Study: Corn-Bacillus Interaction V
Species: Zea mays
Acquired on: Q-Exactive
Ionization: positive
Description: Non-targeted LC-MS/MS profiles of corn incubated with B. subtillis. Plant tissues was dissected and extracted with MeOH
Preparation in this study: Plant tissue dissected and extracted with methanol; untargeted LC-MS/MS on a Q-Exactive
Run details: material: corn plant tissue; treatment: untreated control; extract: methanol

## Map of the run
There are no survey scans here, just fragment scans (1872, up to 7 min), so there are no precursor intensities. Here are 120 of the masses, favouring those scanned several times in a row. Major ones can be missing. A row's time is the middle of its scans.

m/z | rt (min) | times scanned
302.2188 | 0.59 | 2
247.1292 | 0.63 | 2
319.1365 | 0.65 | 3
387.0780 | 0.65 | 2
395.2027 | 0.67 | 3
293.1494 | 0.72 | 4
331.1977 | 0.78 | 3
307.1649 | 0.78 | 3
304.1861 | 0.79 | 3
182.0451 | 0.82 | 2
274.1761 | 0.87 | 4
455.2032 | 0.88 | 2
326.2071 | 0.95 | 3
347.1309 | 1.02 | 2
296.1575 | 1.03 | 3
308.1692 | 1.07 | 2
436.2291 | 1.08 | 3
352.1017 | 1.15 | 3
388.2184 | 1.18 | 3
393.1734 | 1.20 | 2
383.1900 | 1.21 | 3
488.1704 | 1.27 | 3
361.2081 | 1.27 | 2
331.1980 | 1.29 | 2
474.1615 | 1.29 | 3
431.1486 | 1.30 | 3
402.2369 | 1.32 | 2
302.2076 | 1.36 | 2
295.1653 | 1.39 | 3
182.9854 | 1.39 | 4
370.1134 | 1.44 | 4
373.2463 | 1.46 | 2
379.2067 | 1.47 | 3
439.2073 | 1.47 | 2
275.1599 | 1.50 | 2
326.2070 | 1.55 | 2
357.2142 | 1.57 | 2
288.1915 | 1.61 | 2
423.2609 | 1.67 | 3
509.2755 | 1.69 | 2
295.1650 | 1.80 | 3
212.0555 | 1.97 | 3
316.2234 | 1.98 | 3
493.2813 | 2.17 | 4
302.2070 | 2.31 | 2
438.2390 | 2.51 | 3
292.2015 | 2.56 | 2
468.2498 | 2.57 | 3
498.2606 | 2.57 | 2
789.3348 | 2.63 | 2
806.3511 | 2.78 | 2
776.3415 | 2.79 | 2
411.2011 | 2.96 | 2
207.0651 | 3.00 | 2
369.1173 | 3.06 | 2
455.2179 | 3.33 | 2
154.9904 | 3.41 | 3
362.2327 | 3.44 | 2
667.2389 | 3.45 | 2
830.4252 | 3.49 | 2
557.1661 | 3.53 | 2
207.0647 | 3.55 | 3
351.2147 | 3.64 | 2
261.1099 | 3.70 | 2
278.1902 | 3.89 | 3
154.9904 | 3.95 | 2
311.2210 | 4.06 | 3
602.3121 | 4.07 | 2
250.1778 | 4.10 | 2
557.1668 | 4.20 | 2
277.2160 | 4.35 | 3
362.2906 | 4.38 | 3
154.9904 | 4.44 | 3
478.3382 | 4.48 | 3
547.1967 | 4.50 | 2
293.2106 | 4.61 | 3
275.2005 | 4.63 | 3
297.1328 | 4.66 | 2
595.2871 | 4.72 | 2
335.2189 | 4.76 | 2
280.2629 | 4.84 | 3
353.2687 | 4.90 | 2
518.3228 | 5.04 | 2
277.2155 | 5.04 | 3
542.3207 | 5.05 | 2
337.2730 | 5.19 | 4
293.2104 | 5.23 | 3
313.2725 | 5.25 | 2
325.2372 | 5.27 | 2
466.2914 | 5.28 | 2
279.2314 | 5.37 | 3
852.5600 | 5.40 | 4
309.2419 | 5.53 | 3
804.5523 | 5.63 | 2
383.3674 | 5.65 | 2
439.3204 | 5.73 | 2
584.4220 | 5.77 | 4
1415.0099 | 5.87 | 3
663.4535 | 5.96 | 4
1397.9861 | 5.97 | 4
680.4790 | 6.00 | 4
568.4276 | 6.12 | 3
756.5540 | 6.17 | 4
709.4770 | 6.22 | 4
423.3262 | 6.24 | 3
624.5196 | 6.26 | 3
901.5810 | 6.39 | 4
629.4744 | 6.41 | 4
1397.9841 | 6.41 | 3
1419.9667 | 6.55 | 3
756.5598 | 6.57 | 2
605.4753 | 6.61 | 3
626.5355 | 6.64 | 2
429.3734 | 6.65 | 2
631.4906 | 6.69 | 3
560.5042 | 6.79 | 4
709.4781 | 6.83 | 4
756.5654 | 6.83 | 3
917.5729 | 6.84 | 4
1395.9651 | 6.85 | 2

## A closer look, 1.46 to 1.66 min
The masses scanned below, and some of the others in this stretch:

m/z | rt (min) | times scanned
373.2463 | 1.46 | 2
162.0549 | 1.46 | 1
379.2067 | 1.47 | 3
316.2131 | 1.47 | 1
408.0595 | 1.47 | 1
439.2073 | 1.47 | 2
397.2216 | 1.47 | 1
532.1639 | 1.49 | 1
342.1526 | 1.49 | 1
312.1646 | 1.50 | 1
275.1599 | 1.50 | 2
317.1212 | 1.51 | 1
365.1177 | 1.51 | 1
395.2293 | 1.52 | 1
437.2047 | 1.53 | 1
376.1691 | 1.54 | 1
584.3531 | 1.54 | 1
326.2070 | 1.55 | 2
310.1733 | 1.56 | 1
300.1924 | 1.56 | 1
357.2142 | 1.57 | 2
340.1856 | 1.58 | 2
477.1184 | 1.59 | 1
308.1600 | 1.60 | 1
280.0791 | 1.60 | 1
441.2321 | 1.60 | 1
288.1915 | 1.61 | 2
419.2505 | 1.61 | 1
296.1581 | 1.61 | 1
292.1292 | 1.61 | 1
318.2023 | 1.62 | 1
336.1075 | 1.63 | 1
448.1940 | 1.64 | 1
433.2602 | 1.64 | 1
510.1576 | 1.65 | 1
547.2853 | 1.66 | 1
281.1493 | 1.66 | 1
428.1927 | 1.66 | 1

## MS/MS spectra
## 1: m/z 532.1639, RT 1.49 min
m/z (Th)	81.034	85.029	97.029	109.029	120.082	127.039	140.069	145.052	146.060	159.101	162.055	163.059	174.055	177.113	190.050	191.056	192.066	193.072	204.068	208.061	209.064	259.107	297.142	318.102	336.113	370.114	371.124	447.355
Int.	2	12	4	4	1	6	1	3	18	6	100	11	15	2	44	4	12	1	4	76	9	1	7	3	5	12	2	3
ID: Likely formula C22H29NO14 ([M+H]+, ion C22H30NO14+). (p = 0.95).
Annotated peaks:
  m/z 85.029 C4H5O2+
  m/z 97.029 C5H5O2+
  m/z 127.039 C6H7O3+
  m/z 146.060 C9H8NO+
  m/z 159.101 C8H15O3+
  m/z 162.055 C9H8NO2+
  m/z 174.055 C10H8NO2+
  m/z 190.050 C10H8NO3+
  m/z 191.056 C7H11O6+
  m/z 192.066 C10H10NO3+
  m/z 208.061 C10H10NO4+
  m/z 336.113 C9H22NO12+ (C13H8O2 lost)
  m/z 370.114 C16H20NO9+ (C6H10O5 lost)

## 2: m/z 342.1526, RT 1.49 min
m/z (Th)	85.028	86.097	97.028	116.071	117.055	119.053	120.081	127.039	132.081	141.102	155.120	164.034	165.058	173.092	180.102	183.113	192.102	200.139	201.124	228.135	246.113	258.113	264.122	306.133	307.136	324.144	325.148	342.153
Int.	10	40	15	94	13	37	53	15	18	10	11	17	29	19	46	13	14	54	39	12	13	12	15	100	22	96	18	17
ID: Best ion formula, uncertain: C16H24NO7+. This scan alone may not settle the call. (p = 0.67).
Candidates for C16H23NO7 [M+H]+, with the chance of each:
  0.12 COC(=O)C(Cc1ccccc1)NCC(=O)C(O)C(O)C(O)CO
  0.04 COC(=O)C(Cc1ccccc1)NCC1(O)OC(CO)C(O)C1O (in silico)
  0.84 other
Annotated peaks:
  m/z 85.028 C4H5O2+
  m/z 86.097 C5H12N+
  m/z 97.028 C5H5O2+
  m/z 116.071 C5H10NO2+
  m/z 117.055 C5H9O3+
  m/z 120.081 C8H10N+
  m/z 127.039 C6H7O3+
  m/z 132.081 C9H10N+
  m/z 164.034 C8H6NO3+ (C8H18O4 lost)
  m/z 165.058 C12H7N+•
  m/z 180.102 C10H14NO2+ (C6H10O5 lost)
  m/z 192.102 C11H14NO2+ (C5H10O5 lost)
  m/z 246.113 C14H16NO3+
  m/z 258.113 C15H16NO3+
  m/z 264.122 C14H18NO4+ (C2H6O3 lost)
  m/z 306.133 C16H20NO5+ (2 H2O lost)
  m/z 324.144 C16H22NO6+ (H2O lost)
  m/z 342.153 precursor

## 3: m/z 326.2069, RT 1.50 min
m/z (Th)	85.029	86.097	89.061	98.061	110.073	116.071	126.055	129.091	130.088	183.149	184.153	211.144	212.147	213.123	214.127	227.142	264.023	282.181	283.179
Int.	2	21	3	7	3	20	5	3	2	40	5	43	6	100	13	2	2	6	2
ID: Likely formula C16H27N3O4 ([M+H]+, ion C16H28N3O4+). (p = 0.98). Class: Polypeptides.
Candidates for C16H27N3O4 [M+H]+, with the chance of each:
  0.47 Ile-Pro-Pro, CCC(C)C(N)C(=O)N1CCCC1C(=O)N1CCCC1C(=O)O
  0.32 Leu-Pro-Pro, CC(C)CC(N)C(=O)N1CCCC1C(=O)N1CCCC1C(=O)O
  0.21 other
Annotated peaks:
  m/z 86.097 C5H12N+
  m/z 116.071 C5H10NO2+
  m/z 126.055 C6H8NO2+
  m/z 183.149 C10H19N2O+ (C6H9NO3 lost)
  m/z 211.144 C11H19N2O2+ (C5H9NO2 lost)
  m/z 213.123 C10H17N2O3+ (C6H11NO lost)
  m/z 282.181 C14H24N3O3+ (C2H4O lost)

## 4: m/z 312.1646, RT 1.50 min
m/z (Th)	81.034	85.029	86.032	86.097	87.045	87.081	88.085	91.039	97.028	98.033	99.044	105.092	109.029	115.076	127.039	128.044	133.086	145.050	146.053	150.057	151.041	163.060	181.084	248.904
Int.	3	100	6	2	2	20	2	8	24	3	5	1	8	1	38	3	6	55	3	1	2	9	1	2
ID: Likely formula C12H22O8 ([M+NH4]+, ion C12H26NO8+). (p = 1.00).
Annotated peaks:
  m/z 85.029 C4H5O2+
  m/z 87.081 C5H11O+
  m/z 91.039 C3H7O3+
  m/z 97.028 C5H5O2+
  m/z 99.044 C5H7O2+
  m/z 109.029 C6H5O2+
  m/z 127.039 C6H7O3+
  m/z 133.086 C6H13O3+ (C6H13NO5 lost)
  m/z 145.050 C6H9O4+
  m/z 163.060 C6H11O5+ (C6H15NO3 lost)

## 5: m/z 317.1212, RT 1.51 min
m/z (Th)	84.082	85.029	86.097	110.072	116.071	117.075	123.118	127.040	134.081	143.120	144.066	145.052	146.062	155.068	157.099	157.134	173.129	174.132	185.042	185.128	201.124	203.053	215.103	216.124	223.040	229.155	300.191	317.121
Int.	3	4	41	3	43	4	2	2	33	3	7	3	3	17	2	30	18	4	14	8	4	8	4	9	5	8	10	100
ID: Appears at about the same time as scan 4, and the two masses fit one molecule, C12H22O8, as [M+NH4]+ there and [M+Na]+ here. From this scan alone: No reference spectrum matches. No formula scored well. Neutral losses: C6H10O5 to 155.068. By mass alone: 144.066 C6H10NO3+, 134.081 C5H12NO3+, 116.071 C5H10NO2+, 86.097 C5H12N+, 85.029 C4H5O2+, 84.082 C5H10N+. Commonly read as 86.097 (leucine or isoleucine immonium), though other structures fit.

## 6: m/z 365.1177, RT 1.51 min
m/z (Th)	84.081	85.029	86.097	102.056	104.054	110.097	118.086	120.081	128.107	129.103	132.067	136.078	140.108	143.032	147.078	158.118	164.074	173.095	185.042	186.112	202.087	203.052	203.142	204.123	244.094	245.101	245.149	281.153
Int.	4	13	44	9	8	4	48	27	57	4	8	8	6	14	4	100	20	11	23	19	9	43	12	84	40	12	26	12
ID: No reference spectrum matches. No formula scored well. By mass alone: 140.108 C8H14NO+, 120.081 C8H10N+, 118.086 C5H12NO2+, 102.056 C4H8NO2+, 86.097 C5H12N+, 85.029 C4H5O2+. Commonly read as 120.081 (phenylalanine immonium), 86.097 (leucine or isoleucine immonium), though other structures fit.

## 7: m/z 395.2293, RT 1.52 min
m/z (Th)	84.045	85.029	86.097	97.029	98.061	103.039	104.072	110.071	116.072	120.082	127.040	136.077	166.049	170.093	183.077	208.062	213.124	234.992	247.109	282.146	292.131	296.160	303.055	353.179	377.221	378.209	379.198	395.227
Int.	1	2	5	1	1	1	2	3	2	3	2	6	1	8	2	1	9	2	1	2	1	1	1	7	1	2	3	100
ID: Likely formula C17H32N4O5 ([M+Na]+, ion C17H32N4NaO5+). Another ion of the same compound would help confirm this. (p = 0.80).
Annotated peaks:
  m/z 84.045 C4H6NO+
  m/z 85.029 C4H5O2+
  m/z 86.097 C5H12N+
  m/z 97.029 C5H5O2+
  m/z 98.061 C5H8NO+
  m/z 103.039 C4H7O3+
  m/z 104.072 C4H10NO2+
  m/z 110.071 C5H8N3+
  m/z 166.049 C8H8NO3+
  m/z 170.093 C7H12N3O2+
  m/z 183.077 C8H11N2O3+
  m/z 296.160 C14H22N3O4+
  m/z 353.179 C14H26N4NaO5+ (C3H6 lost)
  m/z 379.198 C16H28N4NaO5+ (CH4 lost)
  m/z 395.227 precursor

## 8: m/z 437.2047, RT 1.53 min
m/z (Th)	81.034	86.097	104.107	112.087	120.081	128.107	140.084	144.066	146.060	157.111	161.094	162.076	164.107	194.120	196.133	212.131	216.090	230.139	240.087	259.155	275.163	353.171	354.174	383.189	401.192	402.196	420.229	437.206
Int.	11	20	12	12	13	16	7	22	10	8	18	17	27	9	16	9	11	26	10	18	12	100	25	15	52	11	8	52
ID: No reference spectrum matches. No formula scored well. By mass alone: 144.066 C6H10NO3+, 120.081 C8H10N+, 104.107 C5H14NO+, 86.097 C5H12N+. Commonly read as 86.097 (leucine or isoleucine immonium), though other structures fit.

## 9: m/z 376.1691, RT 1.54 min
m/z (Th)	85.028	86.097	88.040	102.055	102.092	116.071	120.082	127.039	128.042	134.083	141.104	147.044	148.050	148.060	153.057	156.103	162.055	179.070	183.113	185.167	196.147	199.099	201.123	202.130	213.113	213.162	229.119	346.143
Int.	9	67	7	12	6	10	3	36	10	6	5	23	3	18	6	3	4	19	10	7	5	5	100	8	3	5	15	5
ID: Likely formula C15H25N3O8 ([M+H]+, ion C15H26N3O8+). (p = 0.93).
Annotated peaks:
  m/z 85.028 C4H5O2+
  m/z 86.097 C5H12N+
  m/z 88.040 C3H6NO2+
  m/z 102.055 C4H8NO2+
  m/z 102.092 C5H12NO+
  m/z 116.071 C5H10NO2+
  m/z 127.039 C6H7O3+
  m/z 147.044 C9H7O2+
  m/z 148.060 C5H10NO4+
  m/z 179.070 C10H11O3+ (C5H15N3O5 lost)
  m/z 183.113 C9H15N2O2+ (C6H11NO6 lost)
  m/z 201.123 C9H17N2O3+ (C6H9NO5 lost)
  m/z 229.119 C10H17N2O4+ (C5H9NO4 lost)

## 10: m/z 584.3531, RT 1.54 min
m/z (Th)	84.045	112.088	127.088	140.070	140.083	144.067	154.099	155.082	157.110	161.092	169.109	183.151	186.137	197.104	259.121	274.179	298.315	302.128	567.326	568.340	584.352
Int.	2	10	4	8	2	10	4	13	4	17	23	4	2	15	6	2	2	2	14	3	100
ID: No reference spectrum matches. Candidate ion formulas, none certain: C29H50N3O9+, score 0.32. Neutral losses: NH3 to 567.326. By mass alone: 161.092 C6H13N2O3+, 127.088 C6H11N2O+, 84.045 C4H6NO+.

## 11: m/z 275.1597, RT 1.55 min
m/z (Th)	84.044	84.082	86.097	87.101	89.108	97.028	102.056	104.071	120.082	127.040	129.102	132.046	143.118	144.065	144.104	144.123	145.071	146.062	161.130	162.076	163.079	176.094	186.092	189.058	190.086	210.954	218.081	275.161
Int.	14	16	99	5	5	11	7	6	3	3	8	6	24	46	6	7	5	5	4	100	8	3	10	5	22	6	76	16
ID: Likely formula C12H22N2O5 ([M+H]+, ion C12H23N2O5+). (p = 0.97). Class: Carboxylic acids and derivatives.
Annotated peaks:
  m/z 84.044 C4H6NO+ (C8H17NO4 lost)
  m/z 84.082 C5H10N+ (C7H13NO5 lost)
  m/z 86.097 C5H12N+ (C7H11NO5 lost)
  m/z 89.108 C4H13N2+ (C8H10O5 lost)
  m/z 97.028 C5H5O2+ (C7H18N2O3 lost)
  m/z 104.071 C4H10NO2+ (C8H13NO3 lost)
  m/z 129.102 C6H13N2O+ (C6H10O4 lost)
  m/z 143.118 C7H15N2O+ (C5H8O4 lost)
  m/z 144.065 C6H10NO3+ (C6H13NO2 lost)
  m/z 162.076 C6H12NO4+ (C6H11NO lost)
  m/z 186.092 C12H12NO+
  m/z 190.086 C11H12NO2+
  m/z 275.161 precursor

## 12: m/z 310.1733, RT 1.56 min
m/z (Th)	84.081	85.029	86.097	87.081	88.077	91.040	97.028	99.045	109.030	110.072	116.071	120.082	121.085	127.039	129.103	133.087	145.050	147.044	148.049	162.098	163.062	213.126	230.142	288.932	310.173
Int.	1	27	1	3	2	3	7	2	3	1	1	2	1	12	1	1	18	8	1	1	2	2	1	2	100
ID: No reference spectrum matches. No formula scored well. By mass alone: 121.085 C5H13O3+, 109.030 C6H5O2+, 99.045 C5H7O2+, 91.040 C3H7O3+, 88.077 C4H10NO+, 87.081 C5H11O+, 85.029 C4H5O2+.

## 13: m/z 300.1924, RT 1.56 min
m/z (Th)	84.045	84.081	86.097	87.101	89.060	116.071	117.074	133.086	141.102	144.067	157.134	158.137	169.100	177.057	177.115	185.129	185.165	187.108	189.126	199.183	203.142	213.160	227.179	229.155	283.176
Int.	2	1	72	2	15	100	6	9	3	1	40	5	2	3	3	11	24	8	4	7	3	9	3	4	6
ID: Likely formula C14H25N3O4 ([M+H]+, ion C14H26N3O4+). (p = 0.94). Class: Carboxylic acids and derivatives.
Candidates for C14H25N3O4 [M+H]+, with the chance of each:
  0.50 Ala-Ile-Pro, CCC(C)C(NC(=O)C(C)N)C(=O)N1CCCC1C(=O)O
  0.04 Ala-Leu-Pro, CC(C)CC(NC(=O)C(C)N)C(=O)N1CCCC1C(=O)O
  0.03 Leu-Ala-Pro, CC(C)CC(N)C(=O)NC(C)C(=O)N1CCCC1C(=O)O
  0.43 other
Annotated peaks:
  m/z 86.097 C5H12N+
  m/z 116.071 C5H10NO2+ (C9H16N2O2 lost)
  m/z 157.134 C8H17N2O+ (C6H9NO3 lost)
  m/z 185.129 C9H17N2O2+ (C5H9NO2 lost)
  m/z 185.165 C10H21N2O+ (C4H5NO3 lost)
  m/z 187.108 C8H15N2O3+ (C6H11NO lost)
  m/z 213.160 C11H21N2O2+ (C3H5NO2 lost)

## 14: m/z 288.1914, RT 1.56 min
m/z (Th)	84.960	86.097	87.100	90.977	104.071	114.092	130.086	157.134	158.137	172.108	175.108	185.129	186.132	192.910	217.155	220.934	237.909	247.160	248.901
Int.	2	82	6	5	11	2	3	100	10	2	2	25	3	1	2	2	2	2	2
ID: Likely formula C13H25N3O4 ([M+H]+, ion C13H26N3O4+). (p = 0.96). Class: Polypeptides.
Annotated peaks:
  m/z 86.097 C5H12N+
  m/z 104.071 C4H10NO2+ (C9H16N2O2 lost)
  m/z 157.134 C8H17N2O+ (C5H9NO3 lost)
  m/z 185.129 C9H17N2O2+ (C4H9NO2 lost)

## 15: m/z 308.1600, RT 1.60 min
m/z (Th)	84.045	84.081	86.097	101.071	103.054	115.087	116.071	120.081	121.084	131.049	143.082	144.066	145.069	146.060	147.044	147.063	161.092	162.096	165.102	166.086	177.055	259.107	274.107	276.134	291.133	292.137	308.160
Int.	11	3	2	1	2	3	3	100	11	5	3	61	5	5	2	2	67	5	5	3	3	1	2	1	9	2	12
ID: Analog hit: Phe-Gln | NC(=O)CCC(NC(=O)C(N)Cc1ccccc1)C(=O)O | [M+H]+ | delta +14.0157 | +CH2. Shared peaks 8, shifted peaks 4. That gives C15H21N3O4 ([M+H]+). The link is tentative.
Annotated peaks:
  m/z 84.045 C4H6NO+
  m/z 84.081 C5H10N+
  m/z 86.097 C5H12N+
  m/z 101.071 C4H9N2O+
  m/z 115.087 C5H11N2O+ (C10H11NO3 lost)
  m/z 120.081 C8H10N+ (C7H12N2O4 lost)
  m/z 131.049 C9H7O+ (C6H15N3O3 lost)
  m/z 144.066 C6H10NO3+ (C9H12N2O lost)
  m/z 161.092 C6H13N2O3+ (C9H9NO lost)
  m/z 165.102 C9H13N2O+ (C6H9NO3 lost)
  m/z 259.107 C14H15N2O3+
  m/z 276.134 C14H18N3O3+ (CH4O lost)
  m/z 291.133 C15H19N2O4+ (NH3 lost)
  m/z 308.160 precursor

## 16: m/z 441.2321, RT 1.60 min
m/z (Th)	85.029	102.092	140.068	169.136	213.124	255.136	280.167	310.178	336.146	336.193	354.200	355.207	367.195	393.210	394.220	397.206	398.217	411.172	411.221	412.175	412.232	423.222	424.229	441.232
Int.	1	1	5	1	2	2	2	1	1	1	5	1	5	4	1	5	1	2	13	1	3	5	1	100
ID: Best ion formula, uncertain: C18H34N4NaO7+. Another ion of the same compound would help confirm this. (p = 0.72).
Annotated peaks:
  m/z 85.029 C4H5O2+
  m/z 102.092 C5H12NO+
  m/z 140.068 C5H11NNaO2+
  m/z 393.210 C17H30N4NaO5+ (CH4O2 lost)
  m/z 411.221 C17H32N4NaO6+ (CH2O lost)
  m/z 423.222 C18H32N4NaO6+ (H2O lost)
  m/z 441.232 precursor

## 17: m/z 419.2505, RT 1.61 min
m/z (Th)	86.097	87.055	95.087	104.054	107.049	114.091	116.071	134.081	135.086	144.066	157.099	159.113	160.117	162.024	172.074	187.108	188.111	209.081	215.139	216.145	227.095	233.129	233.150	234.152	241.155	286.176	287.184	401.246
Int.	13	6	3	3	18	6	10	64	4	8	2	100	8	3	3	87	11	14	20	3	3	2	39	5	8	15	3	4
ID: Best ion formula, uncertain: C18H35N4O7+. (p = 0.74).
Annotated peaks:
  m/z 86.097 C5H12N+
  m/z 87.055 C3H7N2O+
  m/z 107.049 C7H7O+
  m/z 114.091 C6H12NO+
  m/z 116.071 C5H10NO2+
  m/z 134.081 C5H12NO3+
  m/z 144.066 C6H10NO3+
  m/z 159.113 C7H15N2O2+
  m/z 187.108 C8H15N2O3+
  m/z 209.081 C11H13O4+
  m/z 215.139 C10H19N2O3+
  m/z 233.150 C10H21N2O4+ (C8H14N2O3 lost)
  m/z 241.155 C12H21N2O3+ (C6H14N2O4 lost)
  m/z 286.176 C13H24N3O4+ (C5H11NO3 lost)

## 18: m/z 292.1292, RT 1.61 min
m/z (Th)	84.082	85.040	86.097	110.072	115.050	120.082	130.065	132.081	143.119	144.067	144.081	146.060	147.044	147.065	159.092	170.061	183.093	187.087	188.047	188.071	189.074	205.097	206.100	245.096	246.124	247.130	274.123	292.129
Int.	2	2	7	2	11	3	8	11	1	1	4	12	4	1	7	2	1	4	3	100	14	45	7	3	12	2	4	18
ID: Likely NC(CO)C(=O)NC(Cc1c[nH]c2ccccc12)C(=O)O or a close isomer (C14H17N3O4, [M+H]+). (p = 0.72). Class: Carboxylic acids and derivatives.
Annotated peaks:
  m/z 86.097 C5H12N+
  m/z 115.050 C4H7N2O2+ (C10H11NO2 lost)
  m/z 130.065 C9H8N+ (C5H10N2O4 lost)
  m/z 132.081 C9H10N+ (C5H8N2O4 lost)
  m/z 146.060 C9H8NO+ (C5H10N2O3 lost)
  m/z 159.092 C10H11N2+ (C4H7NO4 lost)
  m/z 188.071 C11H10NO2+ (C3H8N2O2 lost)
  m/z 205.097 C11H13N2O2+ (C3H5NO2 lost)
  m/z 246.124 C13H16N3O2+ (CH2O2 lost)
  m/z 292.129 precursor

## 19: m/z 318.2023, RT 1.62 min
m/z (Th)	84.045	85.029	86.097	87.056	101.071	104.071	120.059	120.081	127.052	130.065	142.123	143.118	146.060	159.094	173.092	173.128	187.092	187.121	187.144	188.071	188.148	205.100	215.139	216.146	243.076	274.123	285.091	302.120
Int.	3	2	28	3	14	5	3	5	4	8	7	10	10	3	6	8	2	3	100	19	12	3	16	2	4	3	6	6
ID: Likely formula C14H27N3O5 ([M+H]+, ion C14H28N3O5+). (p = 0.99).
Annotated peaks:
  m/z 86.097 C5H12N+
  m/z 101.071 C4H9N2O+
  m/z 104.071 C4H10NO2+
  m/z 120.081 C8H10N+
  m/z 130.065 C9H8N+
  m/z 142.123 C8H16NO+ (C6H12N2O4 lost)
  m/z 143.118 C7H15N2O+ (C7H13NO4 lost)
  m/z 146.060 C9H8NO+
  m/z 173.092 C7H13N2O3+ (C7H15NO2 lost)
  m/z 173.128 C8H17N2O2+ (C6H11NO3 lost)
  m/z 187.144 C9H19N2O2+ (C5H9NO3 lost)
  m/z 215.139 C10H19N2O3+ (C4H9NO2 lost)

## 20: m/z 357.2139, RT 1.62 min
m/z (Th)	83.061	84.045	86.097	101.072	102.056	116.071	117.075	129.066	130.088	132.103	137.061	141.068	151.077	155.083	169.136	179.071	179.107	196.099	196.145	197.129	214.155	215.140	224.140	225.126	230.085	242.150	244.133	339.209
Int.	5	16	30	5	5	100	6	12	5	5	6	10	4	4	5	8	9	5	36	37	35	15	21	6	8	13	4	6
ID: Likely formula C16H28N4O5 ([M+H]+, ion C16H29N4O5+). (p = 0.96). Class: Carboxylic acids and derivatives.
Candidates for C16H28N4O5 [M+H]+, with the chance of each:
  0.46 Gln-Leu-Pro, CC(C)CC(NC(=O)C(N)CCC(N)=O)C(=O)N1CCCC1C(=O)O
  0.12 Gln-Ile-Pro, CCC(C)C(NC(=O)C(N)CCC(N)=O)C(=O)N1CCCC1C(=O)O
  0.42 other
Annotated peaks:
  m/z 83.061 C4H7N2+
  m/z 84.045 C4H6NO+
  m/z 86.097 C5H12N+
  m/z 101.072 C4H9N2O+
  m/z 102.056 C4H8NO2+
  m/z 116.071 C5H10NO2+
  m/z 129.066 C5H9N2O2+
  m/z 179.071 C10H11O3+ (C6H18N4O2 lost)
  m/z 179.107 C11H15O2+ (C5H14N4O3 lost)
  m/z 196.145 C10H18N3O+ (C6H11NO4 lost)
  m/z 197.129 C10H17N2O2+ (C6H12N2O3 lost)
  m/z 214.155 C10H20N3O2+ (C6H9NO3 lost)
  m/z 215.140 C10H19N2O3+ (C6H10N2O2 lost)
  m/z 224.140 C11H18N3O2+ (C5H11NO3 lost)
  m/z 242.150 C11H20N3O3+ (C5H9NO2 lost)
  m/z 244.133 C15H18NO2+

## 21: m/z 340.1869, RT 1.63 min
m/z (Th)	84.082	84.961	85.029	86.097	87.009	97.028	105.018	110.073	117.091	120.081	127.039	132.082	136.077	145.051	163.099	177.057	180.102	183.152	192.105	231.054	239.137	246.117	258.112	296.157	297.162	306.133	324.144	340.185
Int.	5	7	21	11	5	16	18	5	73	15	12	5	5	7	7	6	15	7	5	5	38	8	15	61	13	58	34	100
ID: Comes out with scan 19, and the two masses fit one molecule, C14H27N3O5, as [M+H]+ there and [M+Na]+ here. From this scan alone: The ion is C16H26N3O5+. Another ion of the same compound would help confirm this.

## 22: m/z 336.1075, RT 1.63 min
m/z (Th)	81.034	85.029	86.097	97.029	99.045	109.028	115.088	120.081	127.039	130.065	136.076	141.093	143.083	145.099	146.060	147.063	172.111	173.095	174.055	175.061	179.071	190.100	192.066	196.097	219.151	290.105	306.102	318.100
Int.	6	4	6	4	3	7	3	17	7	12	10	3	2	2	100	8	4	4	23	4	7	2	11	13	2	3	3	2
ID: The ion is C16H18NO7+. (p = 0.96).
Annotated peaks:
  m/z 81.034 C5H5O+
  m/z 86.097 C5H12N+
  m/z 109.028 C6H5O2+
  m/z 120.081 C8H10N+
  m/z 127.039 C6H7O3+
  m/z 130.065 C9H8N+
  m/z 136.076 C8H10NO+
  m/z 146.060 C9H8NO+ (C7H10O6 lost)
  m/z 174.055 C10H8NO2+ (C6H10O5 lost)
  m/z 179.071 C10H11O3+ (C6H7NO4 lost)
  m/z 192.066 C10H10NO3+ (C6H8O4 lost)
  m/z 196.097 C10H14NO3+ (C6H4O4 lost)

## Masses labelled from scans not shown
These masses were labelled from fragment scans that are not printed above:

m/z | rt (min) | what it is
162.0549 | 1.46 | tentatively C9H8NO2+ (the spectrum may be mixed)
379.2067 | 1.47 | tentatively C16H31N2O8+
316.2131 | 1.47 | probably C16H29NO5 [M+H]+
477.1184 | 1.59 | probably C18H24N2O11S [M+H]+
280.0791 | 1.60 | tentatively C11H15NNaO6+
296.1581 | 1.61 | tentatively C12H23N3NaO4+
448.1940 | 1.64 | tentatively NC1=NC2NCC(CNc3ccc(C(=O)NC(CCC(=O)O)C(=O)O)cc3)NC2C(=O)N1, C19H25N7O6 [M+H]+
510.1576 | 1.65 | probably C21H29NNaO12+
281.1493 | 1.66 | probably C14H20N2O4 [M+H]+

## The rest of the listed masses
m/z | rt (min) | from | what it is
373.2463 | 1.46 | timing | probably [M+H]+ of the molecule that gives 395.2293 (C17H32N4O5)
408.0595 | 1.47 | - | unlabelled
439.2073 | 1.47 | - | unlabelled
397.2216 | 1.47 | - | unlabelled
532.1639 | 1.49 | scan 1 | probably C22H29NO14 [M+H]+
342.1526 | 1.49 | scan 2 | tentatively C16H24NO7+
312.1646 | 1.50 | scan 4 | probably C12H22O8 [M+NH4]+
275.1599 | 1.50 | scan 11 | probably C12H22N2O5 [M+H]+
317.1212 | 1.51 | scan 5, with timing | probably [M+Na]+ of the molecule that gives 312.1646 (C12H22O8)
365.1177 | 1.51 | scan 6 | unlabelled
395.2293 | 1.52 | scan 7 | probably C17H32N4O5 [M+Na]+
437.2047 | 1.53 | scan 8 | unlabelled
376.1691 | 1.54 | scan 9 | probably C15H25N3O8 [M+H]+
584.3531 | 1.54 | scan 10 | unlabelled
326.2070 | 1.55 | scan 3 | probably C16H27N3O4 [M+H]+
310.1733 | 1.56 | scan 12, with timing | probably [M+Na]+ of the molecule that gives 288.1915 (C13H25N3O4)
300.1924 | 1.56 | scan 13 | probably C14H25N3O4 [M+H]+
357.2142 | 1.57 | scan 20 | probably C16H28N4O5 [M+H]+
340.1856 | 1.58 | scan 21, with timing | probably C16H26N3O5+, though it may just be [M+Na]+ of the molecule that gives 318.2023 (C14H27N3O5)
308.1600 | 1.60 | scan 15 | probably C15H21N3O4 [M+H]+
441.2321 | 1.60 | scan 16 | tentatively C18H34N4NaO7+
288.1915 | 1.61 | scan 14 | probably C13H25N3O4 [M+H]+
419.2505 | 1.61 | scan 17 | tentatively C18H35N4O7+
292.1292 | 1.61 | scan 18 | likely NC(CO)C(=O)NC(Cc1c[nH]c2ccccc12)C(=O)O or an isomer, C14H17N3O4 [M+H]+
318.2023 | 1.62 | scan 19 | probably C14H27N3O5 [M+H]+
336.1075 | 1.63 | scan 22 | C16H18NO7+
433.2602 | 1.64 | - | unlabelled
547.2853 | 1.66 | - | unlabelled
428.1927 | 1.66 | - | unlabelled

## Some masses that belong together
- At 1.50 min, 2 masses probably come from one molecule, C12H22O8: 312.1646 [M+NH4]+ and 317.1212 [M+Na]+.
- At 1.52 min, 2 masses probably come from one molecule, C17H32N4O5: 395.2293 [M+Na]+ and 373.2463 [M+H]+.
- At 1.61 min, 2 masses probably come from one molecule, C13H25N3O4: 288.1915 [M+H]+ and 310.1733 [M+Na]+.